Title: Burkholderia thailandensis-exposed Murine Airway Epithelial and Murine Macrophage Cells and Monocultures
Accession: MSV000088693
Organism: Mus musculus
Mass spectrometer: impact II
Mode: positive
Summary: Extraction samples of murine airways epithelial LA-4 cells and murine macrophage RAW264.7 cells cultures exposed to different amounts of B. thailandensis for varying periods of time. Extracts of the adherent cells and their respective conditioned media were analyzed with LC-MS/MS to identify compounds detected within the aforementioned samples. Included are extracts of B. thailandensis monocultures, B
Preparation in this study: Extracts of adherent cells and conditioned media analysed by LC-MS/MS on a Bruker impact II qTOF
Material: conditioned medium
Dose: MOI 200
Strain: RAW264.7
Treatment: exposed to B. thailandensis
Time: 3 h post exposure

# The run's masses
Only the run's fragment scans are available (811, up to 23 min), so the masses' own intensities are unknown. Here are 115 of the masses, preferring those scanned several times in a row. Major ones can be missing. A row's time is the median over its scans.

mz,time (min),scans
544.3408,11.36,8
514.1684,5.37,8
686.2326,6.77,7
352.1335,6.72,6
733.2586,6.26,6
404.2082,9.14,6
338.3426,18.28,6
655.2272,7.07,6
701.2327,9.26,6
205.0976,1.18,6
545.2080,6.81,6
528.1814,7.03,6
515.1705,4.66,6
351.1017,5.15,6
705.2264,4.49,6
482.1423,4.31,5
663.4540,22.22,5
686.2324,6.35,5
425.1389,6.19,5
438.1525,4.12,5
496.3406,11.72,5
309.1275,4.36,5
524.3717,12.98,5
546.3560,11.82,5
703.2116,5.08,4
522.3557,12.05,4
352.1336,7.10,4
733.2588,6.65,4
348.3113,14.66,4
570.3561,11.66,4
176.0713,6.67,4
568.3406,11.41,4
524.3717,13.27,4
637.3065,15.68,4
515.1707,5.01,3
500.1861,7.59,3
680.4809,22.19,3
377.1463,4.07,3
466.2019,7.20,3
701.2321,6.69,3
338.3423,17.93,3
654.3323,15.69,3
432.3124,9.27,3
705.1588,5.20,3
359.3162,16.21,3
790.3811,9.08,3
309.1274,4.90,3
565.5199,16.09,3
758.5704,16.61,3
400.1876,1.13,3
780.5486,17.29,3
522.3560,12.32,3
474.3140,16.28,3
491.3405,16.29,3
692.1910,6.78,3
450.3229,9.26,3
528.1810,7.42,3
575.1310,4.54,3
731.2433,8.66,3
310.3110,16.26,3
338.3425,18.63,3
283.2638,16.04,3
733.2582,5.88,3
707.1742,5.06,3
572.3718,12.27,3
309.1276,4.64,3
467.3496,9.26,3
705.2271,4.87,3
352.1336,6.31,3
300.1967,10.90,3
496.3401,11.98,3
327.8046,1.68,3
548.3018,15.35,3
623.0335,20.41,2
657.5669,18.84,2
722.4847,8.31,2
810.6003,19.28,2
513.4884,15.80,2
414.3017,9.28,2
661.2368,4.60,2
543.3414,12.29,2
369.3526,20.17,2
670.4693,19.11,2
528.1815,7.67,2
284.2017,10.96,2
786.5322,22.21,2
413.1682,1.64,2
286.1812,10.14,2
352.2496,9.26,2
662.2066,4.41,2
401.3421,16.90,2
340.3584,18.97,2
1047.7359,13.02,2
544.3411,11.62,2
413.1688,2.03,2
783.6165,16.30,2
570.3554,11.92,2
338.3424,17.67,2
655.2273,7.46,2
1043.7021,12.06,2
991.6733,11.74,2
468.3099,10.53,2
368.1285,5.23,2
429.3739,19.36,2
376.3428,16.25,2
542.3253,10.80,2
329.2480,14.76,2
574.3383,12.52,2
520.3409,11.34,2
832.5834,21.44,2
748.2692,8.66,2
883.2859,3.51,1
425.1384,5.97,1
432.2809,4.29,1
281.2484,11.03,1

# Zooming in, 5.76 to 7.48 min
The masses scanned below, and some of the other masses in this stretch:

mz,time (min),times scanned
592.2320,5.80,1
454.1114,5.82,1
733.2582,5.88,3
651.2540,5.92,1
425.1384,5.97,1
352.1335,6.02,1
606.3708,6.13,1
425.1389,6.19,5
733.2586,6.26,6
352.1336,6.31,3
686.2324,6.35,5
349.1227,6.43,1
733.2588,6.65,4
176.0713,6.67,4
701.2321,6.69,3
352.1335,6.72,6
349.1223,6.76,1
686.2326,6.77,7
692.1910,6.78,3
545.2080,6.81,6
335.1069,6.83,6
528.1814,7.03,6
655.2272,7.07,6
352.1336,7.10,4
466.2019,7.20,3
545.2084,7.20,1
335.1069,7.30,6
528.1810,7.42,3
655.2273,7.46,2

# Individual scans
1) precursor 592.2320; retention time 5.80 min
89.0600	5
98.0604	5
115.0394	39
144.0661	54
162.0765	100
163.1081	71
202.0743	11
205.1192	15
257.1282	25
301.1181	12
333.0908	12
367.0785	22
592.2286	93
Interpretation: Low-mass fragments fit 163.1081 C6H15N2O3+, 162.0765 C6H12NO4+, 144.0661 C6H10NO3+, 115.0394 C5H7O3+, 89.0600 C4H9O2+.

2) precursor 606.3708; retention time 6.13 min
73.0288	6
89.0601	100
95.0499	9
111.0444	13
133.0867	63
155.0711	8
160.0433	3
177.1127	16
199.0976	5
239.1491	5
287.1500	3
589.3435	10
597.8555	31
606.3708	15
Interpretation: Low-mass fragments fit 155.0711 C8H11O3+, 133.0867 C6H13O3+, 111.0444 C6H7O2+, 95.0499 C6H7O+, 89.0601 C4H9O2+, 73.0288 C3H5O2+. Possible markers: 133.0867 (polyethylene glycol unit), 89.0601 (polyethylene glycol unit).

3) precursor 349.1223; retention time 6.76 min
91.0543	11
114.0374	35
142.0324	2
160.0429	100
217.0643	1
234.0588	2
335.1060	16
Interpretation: [M+H]+ of C17H20N2O4S; a weak lead is CC1(C)SC2C(NC(=O)CCc3ccccc3)C(=O)N2C1C(=O)O or something close to it. Likely class: Peptidomimetics.
Peak assignments:
- 91.0543 = C7H7+
- 114.0374 = C5H8NS+
- 160.0429 = C6H10NO2S+
- 335.1060 = C16H19N2O4S+

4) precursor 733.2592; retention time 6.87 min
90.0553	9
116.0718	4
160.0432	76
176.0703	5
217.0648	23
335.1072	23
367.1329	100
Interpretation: Composition C34H45N4O10S2+; not identified further. Likely class: Carboxylic acids and derivatives.
Peak assignments:
- 90.0553 = C3H8NO2+
- 160.0432 = C6H10NO2S+
- 176.0703 = C10H10NO2+

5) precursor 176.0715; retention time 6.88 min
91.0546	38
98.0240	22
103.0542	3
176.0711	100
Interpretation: Composition C10H10NO2+; not identified further. May be an in-source fragment.
Peak assignments:
- 91.0546 = C7H7+
- 98.0240 = C4H4NO2+
- 103.0542 = C8H7+
- 176.0711 = precursor

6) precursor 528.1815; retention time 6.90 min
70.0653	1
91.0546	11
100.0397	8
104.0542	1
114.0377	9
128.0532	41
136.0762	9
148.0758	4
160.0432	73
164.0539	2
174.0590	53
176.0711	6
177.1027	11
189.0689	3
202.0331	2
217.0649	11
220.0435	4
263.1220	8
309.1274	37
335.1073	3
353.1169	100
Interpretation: Likely formula C26H29N3O7S ([M+H]+, ion C26H30N3O7S+). Likely class: Peptidomimetics.
Chance of each structure for C26H29N3O7S [M+H]+:
- CC1(C)SC(C(NC(=O)Cc2ccccc2)C(=O)O)N(C(=O)CNC(=O)Cc2ccccc2)C1C(=O)O, p=19%
- not listed, p=81%
Peak assignments:
- 91.0546 = C7H7+
- 100.0397 = C4H6NO2+
- 114.0377 = C5H8NS+
- 128.0532 = C6H10NS+
- 136.0762 = C8H10NO+
- 148.0758 = C9H10NO+
- 160.0432 = C6H10NO2S+
- 174.0590 = C7H12NO2S+
- 176.0711 = C10H10NO2+
- 177.1027 = C10H13N2O+
- 263.1220 = C14H19N2OS+
- 353.1169 = C16H21N2O5S+

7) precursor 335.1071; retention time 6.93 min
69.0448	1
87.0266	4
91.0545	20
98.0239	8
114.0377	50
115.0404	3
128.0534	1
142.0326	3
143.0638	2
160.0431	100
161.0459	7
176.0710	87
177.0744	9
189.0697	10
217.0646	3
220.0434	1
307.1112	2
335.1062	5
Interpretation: C16H18N2O4S, seen as [M+H]+. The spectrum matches Penicillin G, CC1(C)SC2C(NC(=O)Cc3ccccc3)C(=O)N2C1C(=O)O (MSI level 2). Belongs to Organic acids and derivatives / Carboxylic acids and derivatives.
Peak assignments:
- 69.0448 = C3H5N2+
- 87.0266 = C4H7S+
- 91.0545 = C7H7+ benzyl/tropylium
- 98.0239 = C4H4NO2+
- 114.0377 = C5H8NS+
- 142.0326 = C6H8NOS+
- 143.0638 = C6H11N2S+
- 160.0431 = C6H10NO2S+
- 176.0710 = C10H10NO2+
- 217.0646 = C8H13N2O3S+
- 307.1112 = C15H19N2O3S+
- 335.1062 = precursor

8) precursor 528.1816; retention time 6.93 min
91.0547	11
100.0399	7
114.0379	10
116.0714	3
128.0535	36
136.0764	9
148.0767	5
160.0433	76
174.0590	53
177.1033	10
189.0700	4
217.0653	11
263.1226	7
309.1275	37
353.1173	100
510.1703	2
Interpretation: Likely formula C26H29N3O7S ([M+H]+, ion C26H30N3O7S+). Likely class: Peptidomimetics.
Chance of each structure for C26H29N3O7S [M+H]+:
- CC1(C)SC(C(NC(=O)Cc2ccccc2)C(=O)O)N(C(=O)CNC(=O)Cc2ccccc2)C1C(=O)O, p=19%
- not listed, p=81%
Peak assignments:
- 91.0547 = C7H7+
- 100.0399 = C4H6NO2+
- 114.0379 = C5H8NS+
- 128.0535 = C6H10NS+
- 136.0764 = C8H10NO+
- 148.0767 = C9H10NO+
- 160.0433 = C6H10NO2S+
- 174.0590 = C7H12NO2S+
- 177.1033 = C10H13N2O+
- 263.1226 = C14H19N2OS+

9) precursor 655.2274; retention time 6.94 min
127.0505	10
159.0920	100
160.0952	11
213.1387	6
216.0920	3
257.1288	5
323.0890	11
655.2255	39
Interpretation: Best formula C29H31FN8O9 as [M+H]+; not identified further.
Peak assignments:
- 127.0505 = C5H7N2O2+
- 159.0920 = C10H11N2+
- 213.1387 = C14H17N2+
- 257.1288 = C15H17N2O2+
- 655.2255 = precursor

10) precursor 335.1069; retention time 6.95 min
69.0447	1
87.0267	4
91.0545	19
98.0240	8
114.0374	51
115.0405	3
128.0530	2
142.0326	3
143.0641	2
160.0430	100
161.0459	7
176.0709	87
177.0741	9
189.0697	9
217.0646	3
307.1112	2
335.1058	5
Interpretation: Level 2: Penicillin G | C16H18N2O4S | [M+H]+ | CC1(C)SC2C(NC(=O)Cc3ccccc3)C(=O)N2C1C(=O)O. Belongs to Organic acids and derivatives > Carboxylic acids and derivatives.
Peak assignments:
- 69.0447 = C3H5N2+
- 87.0267 = C4H7S+
- 91.0545 = C7H7+ benzyl/tropylium
- 98.0240 = C4H4NO2+
- 114.0374 = C5H8NS+
- 142.0326 = C6H8NOS+
- 143.0641 = C6H11N2S+
- 160.0430 = C6H10NO2S+
- 176.0709 = C10H10NO2+
- 217.0646 = C8H13N2O3S+
- 307.1112 = C15H19N2O3S+
- 335.1058 = precursor

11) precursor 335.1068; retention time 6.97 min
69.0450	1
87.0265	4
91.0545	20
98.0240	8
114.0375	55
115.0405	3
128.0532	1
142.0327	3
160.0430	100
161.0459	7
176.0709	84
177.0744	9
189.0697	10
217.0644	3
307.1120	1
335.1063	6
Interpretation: [M+H]+ of Penicillin G (C16H18N2O4S); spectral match. C(=O)(O)C1N2C(=O)C(NC(=O)Cc3ccccc3)C2SC1(C)C. Belongs to Organic acids and derivatives / Carboxylic acids and derivatives.
Peak assignments:
- 69.0450 = C3H5N2+
- 87.0265 = C4H7S+
- 91.0545 = C7H7+ benzyl/tropylium
- 98.0240 = C4H4NO2+
- 114.0375 = C5H8NS+
- 142.0327 = C6H8NOS+
- 160.0430 = C6H10NO2S+
- 176.0709 = C10H10NO2+
- 217.0644 = C8H13N2O3S+
- 307.1120 = C15H19N2O3S+
- 335.1063 = precursor

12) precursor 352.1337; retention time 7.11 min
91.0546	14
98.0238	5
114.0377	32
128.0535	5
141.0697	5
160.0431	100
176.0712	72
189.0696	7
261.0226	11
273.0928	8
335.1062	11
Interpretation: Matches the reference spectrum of Penicillin G. Formula C16H18N2O4S, ion [M+NH4]+, structure CC1(C)SC2C(NC(=O)Cc3ccccc3)C(=O)N2C1C(=O)O. Compound class: Carboxylic acids and derivatives.
Peak assignments:
- 91.0546 = C7H7+ benzyl/tropylium
- 98.0238 = C4H4NO2+
- 114.0377 = C5H8NS+
- 160.0431 = C6H10NO2S+
- 176.0712 = C10H10NO2+

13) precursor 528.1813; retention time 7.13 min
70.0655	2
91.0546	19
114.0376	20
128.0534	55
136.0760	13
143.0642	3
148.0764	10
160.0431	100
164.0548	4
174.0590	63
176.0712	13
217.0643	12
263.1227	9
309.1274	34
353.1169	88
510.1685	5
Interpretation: Likely formula C26H29N3O7S ([M+H]+, ion C26H30N3O7S+). Likely class: Peptidomimetics.
Chance of each structure for C26H29N3O7S [M+H]+:
- CC1(C)SC(C(NC(=O)Cc2ccccc2)C(=O)O)N(C(=O)CNC(=O)Cc2ccccc2)C1C(=O)O, p=19%
- not listed, p=81%
Peak assignments:
- 91.0546 = C7H7+
- 114.0376 = C5H8NS+
- 128.0534 = C6H10NS+
- 136.0760 = C8H10NO+
- 148.0764 = C9H10NO+
- 160.0431 = C6H10NO2S+
- 174.0590 = C7H12NO2S+
- 176.0712 = C10H10NO2+
- 217.0643 = C8H13N2O3S+
- 263.1227 = C14H19N2OS+
- 353.1169 = C16H21N2O5S+

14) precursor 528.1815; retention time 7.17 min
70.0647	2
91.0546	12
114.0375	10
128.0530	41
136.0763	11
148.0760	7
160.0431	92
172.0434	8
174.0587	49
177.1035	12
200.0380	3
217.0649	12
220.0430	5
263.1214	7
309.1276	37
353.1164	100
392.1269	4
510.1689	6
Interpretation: Likely formula C26H29N3O7S ([M+H]+, ion C26H30N3O7S+). Likely class: Peptidomimetics.
Chance of each structure for C26H29N3O7S [M+H]+:
- CC1(C)SC(C(NC(=O)Cc2ccccc2)C(=O)O)N(C(=O)CNC(=O)Cc2ccccc2)C1C(=O)O, p=19%
- not listed, p=81%
Peak assignments:
- 91.0546 = C7H7+
- 114.0375 = C5H8NS+
- 128.0530 = C6H10NS+
- 136.0763 = C8H10NO+
- 148.0760 = C9H10NO+
- 160.0431 = C6H10NO2S+
- 172.0434 = C7H10NO2S+
- 174.0587 = C7H12NO2S+
- 177.1035 = C10H13N2O+
- 220.0430 = C11H10NO2S+
- 263.1214 = C14H19N2OS+
- 353.1164 = C16H21N2O5S+

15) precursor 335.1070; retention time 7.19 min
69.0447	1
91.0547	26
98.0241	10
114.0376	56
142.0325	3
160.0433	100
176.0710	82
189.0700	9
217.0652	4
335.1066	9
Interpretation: [M+H]+, C16H18N2O4S, CC1(C)SC2C(NC(=O)Cc3ccccc3)C(=O)N2C1C(=O)O, Penicillin G [level 2]. (Organic acids and derivatives / Carboxylic acids and derivatives).
Peak assignments:
- 69.0447 = C3H5N2+
- 91.0547 = C7H7+ benzyl/tropylium
- 98.0241 = C4H4NO2+
- 114.0376 = C5H8NS+
- 142.0325 = C6H8NOS+
- 160.0433 = C6H10NO2S+
- 176.0710 = C10H10NO2+
- 335.1066 = precursor

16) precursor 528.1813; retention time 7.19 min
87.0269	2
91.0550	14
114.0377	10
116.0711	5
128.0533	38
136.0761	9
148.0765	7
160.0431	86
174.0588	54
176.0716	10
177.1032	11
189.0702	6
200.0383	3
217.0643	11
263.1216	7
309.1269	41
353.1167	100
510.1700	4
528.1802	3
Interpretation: Likely formula C26H29N3O7S ([M+H]+, ion C26H30N3O7S+). Likely class: Peptidomimetics.
Chance of each structure for C26H29N3O7S [M+H]+:
- CC1(C)SC(C(NC(=O)Cc2ccccc2)C(=O)O)N(C(=O)CNC(=O)Cc2ccccc2)C1C(=O)O, p=19%
- not listed, p=81%
Peak assignments:
- 91.0550 = C7H7+
- 114.0377 = C5H8NS+
- 116.0711 = C5H10NO2+
- 128.0533 = C6H10NS+
- 136.0761 = C8H10NO+
- 148.0765 = C9H10NO+
- 160.0431 = C6H10NO2S+
- 174.0588 = C7H12NO2S+
- 176.0716 = C10H10NO2+
- 177.1032 = C10H13N2O+
- 217.0643 = C8H13N2O3S+
- 263.1216 = C14H19N2OS+
- 309.1269 = C15H21N2O3S+
- 353.1167 = C16H21N2O5S+
- 510.1700 = C26H28N3O6S+
- 528.1802 = precursor

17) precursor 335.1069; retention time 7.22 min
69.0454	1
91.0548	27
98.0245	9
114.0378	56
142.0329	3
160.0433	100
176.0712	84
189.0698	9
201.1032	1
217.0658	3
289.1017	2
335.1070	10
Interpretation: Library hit: Penicillin G; C16H18N2O4S; [M+H]+; CC1(C)SC2C(NC(=O)Cc3ccccc3)C(=O)N2C1C(=O)O. Belongs to Carboxylic acids and derivatives.
Peak assignments:
- 69.0454 = C3H5N2+
- 91.0548 = C7H7+ benzyl/tropylium
- 98.0245 = C4H4NO2+
- 114.0378 = C5H8NS+
- 142.0329 = C6H8NOS+
- 160.0433 = C6H10NO2S+
- 176.0712 = C10H10NO2+
- 335.1070 = precursor

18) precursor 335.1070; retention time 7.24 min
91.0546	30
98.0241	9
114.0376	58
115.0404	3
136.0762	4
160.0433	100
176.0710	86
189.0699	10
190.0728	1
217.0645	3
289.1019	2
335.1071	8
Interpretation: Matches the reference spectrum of Penicillin G. Formula C16H18N2O4S, ion [M+H]+, structure CC1(C)SC2C(NC(=O)Cc3ccccc3)C(=O)N2C1C(=O)O. Class: Organic acids and derivatives > Carboxylic acids and derivatives.
Peak assignments:
- 91.0546 = C7H7+ benzyl/tropylium
- 98.0241 = C4H4NO2+
- 114.0376 = C5H8NS+
- 160.0433 = C6H10NO2S+
- 176.0710 = C10H10NO2+
- 335.1071 = precursor

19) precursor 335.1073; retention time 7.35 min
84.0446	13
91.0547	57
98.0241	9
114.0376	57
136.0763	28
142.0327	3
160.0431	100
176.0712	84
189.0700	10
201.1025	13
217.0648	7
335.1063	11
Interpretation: [M+H]+ of Penicillin G (C16H18N2O4S); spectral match. C1(=O)C(NC(=O)Cc2ccccc2)C2SC(C)(C)C(C(=O)O)N12. Compound class: Organic acids and derivatives > Carboxylic acids and derivatives.
Peak assignments:
- 91.0547 = C7H7+ benzyl/tropylium
- 98.0241 = C4H4NO2+
- 114.0376 = C5H8NS+
- 142.0327 = C6H8NOS+
- 160.0431 = C6H10NO2S+
- 176.0712 = C10H10NO2+
- 335.1063 = precursor

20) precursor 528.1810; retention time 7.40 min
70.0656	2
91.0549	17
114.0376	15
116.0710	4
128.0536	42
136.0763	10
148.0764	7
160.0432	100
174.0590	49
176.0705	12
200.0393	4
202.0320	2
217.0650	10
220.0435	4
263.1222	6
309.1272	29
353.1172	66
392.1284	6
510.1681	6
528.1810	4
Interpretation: Likely formula C26H29N3O7S ([M+H]+, ion C26H30N3O7S+). Likely class: Peptidomimetics.
Chance of each structure for C26H29N3O7S [M+H]+:
- CC1(C)SC(C(NC(=O)Cc2ccccc2)C(=O)O)N(C(=O)CNC(=O)Cc2ccccc2)C1C(=O)O, p=19%
- not listed, p=81%
Peak assignments:
- 91.0549 = C7H7+
- 114.0376 = C5H8NS+
- 116.0710 = C5H10NO2+
- 128.0536 = C6H10NS+
- 136.0763 = C8H10NO+
- 148.0764 = C9H10NO+
- 160.0432 = C6H10NO2S+
- 174.0590 = C7H12NO2S+
- 176.0705 = C10H10NO2+
- 220.0435 = C11H10NO2S+
- 263.1222 = C14H19N2OS+
- 392.1284 = C18H22N3O5S+
- 528.1810 = precursor

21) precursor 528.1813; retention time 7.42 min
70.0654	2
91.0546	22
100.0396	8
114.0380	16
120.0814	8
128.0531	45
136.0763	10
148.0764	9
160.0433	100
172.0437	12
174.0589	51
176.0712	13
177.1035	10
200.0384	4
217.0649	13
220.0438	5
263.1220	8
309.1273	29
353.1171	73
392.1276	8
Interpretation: Likely formula C26H29N3O7S ([M+H]+, ion C26H30N3O7S+). Likely class: Peptidomimetics.
Chance of each structure for C26H29N3O7S [M+H]+:
- CC1(C)SC(C(NC(=O)Cc2ccccc2)C(=O)O)N(C(=O)CNC(=O)Cc2ccccc2)C1C(=O)O, p=19%
- not listed, p=81%
Peak assignments:
- 91.0546 = C7H7+
- 100.0396 = C4H6NO2+
- 114.0380 = C5H8NS+
- 120.0814 = C8H10N+
- 128.0531 = C6H10NS+
- 136.0763 = C8H10NO+
- 148.0764 = C9H10NO+
- 160.0433 = C6H10NO2S+
- 172.0437 = C7H10NO2S+
- 174.0589 = C7H12NO2S+
- 176.0712 = C10H10NO2+
- 177.1035 = C10H13N2O+
- 220.0438 = C11H10NO2S+
- 263.1220 = C14H19N2OS+
- 392.1276 = C18H22N3O5S+

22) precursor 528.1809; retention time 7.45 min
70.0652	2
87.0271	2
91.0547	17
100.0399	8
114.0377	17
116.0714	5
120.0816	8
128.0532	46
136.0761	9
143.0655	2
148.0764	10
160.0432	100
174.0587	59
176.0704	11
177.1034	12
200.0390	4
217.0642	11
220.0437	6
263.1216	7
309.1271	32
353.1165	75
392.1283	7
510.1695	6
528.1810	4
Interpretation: Likely formula C26H29N3O7S ([M+H]+, ion C26H30N3O7S+). Likely class: Peptidomimetics.
Chance of each structure for C26H29N3O7S [M+H]+:
- CC1(C)SC(C(NC(=O)Cc2ccccc2)C(=O)O)N(C(=O)CNC(=O)Cc2ccccc2)C1C(=O)O, p=19%
- not listed, p=81%
Peak assignments:
- 91.0547 = C7H7+
- 100.0399 = C4H6NO2+
- 114.0377 = C5H8NS+
- 116.0714 = C5H10NO2+
- 120.0816 = C8H10N+
- 128.0532 = C6H10NS+
- 136.0761 = C8H10NO+
- 148.0764 = C9H10NO+
- 160.0432 = C6H10NO2S+
- 174.0587 = C7H12NO2S+
- 176.0704 = C10H10NO2+
- 177.1034 = C10H13N2O+
- 217.0642 = C8H13N2O3S+
- 220.0437 = C11H10NO2S+
- 263.1216 = C14H19N2OS+
- 309.1271 = C15H21N2O3S+
- 353.1165 = C16H21N2O5S+
- 392.1283 = C18H22N3O5S+
- 510.1695 = C26H28N3O6S+
- 528.1810 = precursor

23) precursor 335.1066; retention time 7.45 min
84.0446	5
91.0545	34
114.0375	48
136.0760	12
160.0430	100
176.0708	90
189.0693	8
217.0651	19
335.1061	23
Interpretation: Putatively Penicillin G (C16H18N2O4S, [M+H]+): CC1(C)SC2C(NC(=O)Cc3ccccc3)C(=O)N2C1C(=O)O. (Organic acids and derivatives > Carboxylic acids and derivatives).
Peak assignments:
- 91.0545 = C7H7+ benzyl/tropylium
- 114.0375 = C5H8NS+
- 160.0430 = C6H10NO2S+
- 176.0708 = C10H10NO2+
- 189.0693 = C7H13N2O2S+
- 335.1061 = precursor

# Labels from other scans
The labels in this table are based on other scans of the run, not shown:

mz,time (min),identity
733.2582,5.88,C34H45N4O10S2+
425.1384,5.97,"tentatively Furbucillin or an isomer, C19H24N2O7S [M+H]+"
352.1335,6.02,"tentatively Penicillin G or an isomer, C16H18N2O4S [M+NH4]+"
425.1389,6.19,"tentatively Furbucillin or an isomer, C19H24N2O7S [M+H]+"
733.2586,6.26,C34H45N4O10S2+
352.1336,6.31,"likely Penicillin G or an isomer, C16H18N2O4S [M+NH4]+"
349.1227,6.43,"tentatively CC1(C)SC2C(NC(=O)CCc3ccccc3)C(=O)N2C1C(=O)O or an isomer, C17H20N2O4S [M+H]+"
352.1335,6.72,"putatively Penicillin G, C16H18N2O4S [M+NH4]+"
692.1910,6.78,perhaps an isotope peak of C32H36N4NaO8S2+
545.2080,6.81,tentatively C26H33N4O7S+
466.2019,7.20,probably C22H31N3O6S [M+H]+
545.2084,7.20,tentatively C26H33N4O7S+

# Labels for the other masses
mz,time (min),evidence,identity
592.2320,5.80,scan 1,unlabelled
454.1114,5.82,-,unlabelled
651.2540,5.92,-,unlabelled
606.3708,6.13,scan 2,unlabelled
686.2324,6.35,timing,probably [2M+NH4]+ of the molecule that gives 352.1336 (likely Penicillin G or an isomer)
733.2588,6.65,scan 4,C34H45N4O10S2+
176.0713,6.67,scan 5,C10H10NO2+
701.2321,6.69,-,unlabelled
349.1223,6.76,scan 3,"tentatively CC1(C)SC2C(NC(=O)CCc3ccccc3)C(=O)N2C1C(=O)O or an isomer, C17H20N2O4S [M+H]+"
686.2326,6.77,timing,probably [2M+NH4]+ of the molecule that gives 352.1335 (putatively Penicillin G)
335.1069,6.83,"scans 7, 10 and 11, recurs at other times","putatively Penicillin G, C16H18N2O4S [M+H]+ (perhaps background, or a peak's tail)"
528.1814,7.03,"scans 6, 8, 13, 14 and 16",probably C26H29N3O7S [M+H]+
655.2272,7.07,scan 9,probably C29H31FN8O9 [M+H]+
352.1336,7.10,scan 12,"putatively Penicillin G, C16H18N2O4S [M+NH4]+"
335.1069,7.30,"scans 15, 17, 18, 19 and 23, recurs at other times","putatively Penicillin G, C16H18N2O4S [M+H]+ (perhaps background, or a peak's tail)"
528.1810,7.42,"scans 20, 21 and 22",probably C26H29N3O7S [M+H]+
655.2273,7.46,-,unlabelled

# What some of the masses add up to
- At 6.31 min, 2 masses probably come from one molecule, likely Penicillin G or an isomer (C16H18N2O4S): 352.1336 [M+NH4]+ and 686.2324 [2M+NH4]+.
- At 6.72 min, 2 masses probably come from one molecule, putatively Penicillin G (C16H18N2O4S): 352.1335 [M+NH4]+ and 686.2326 [2M+NH4]+.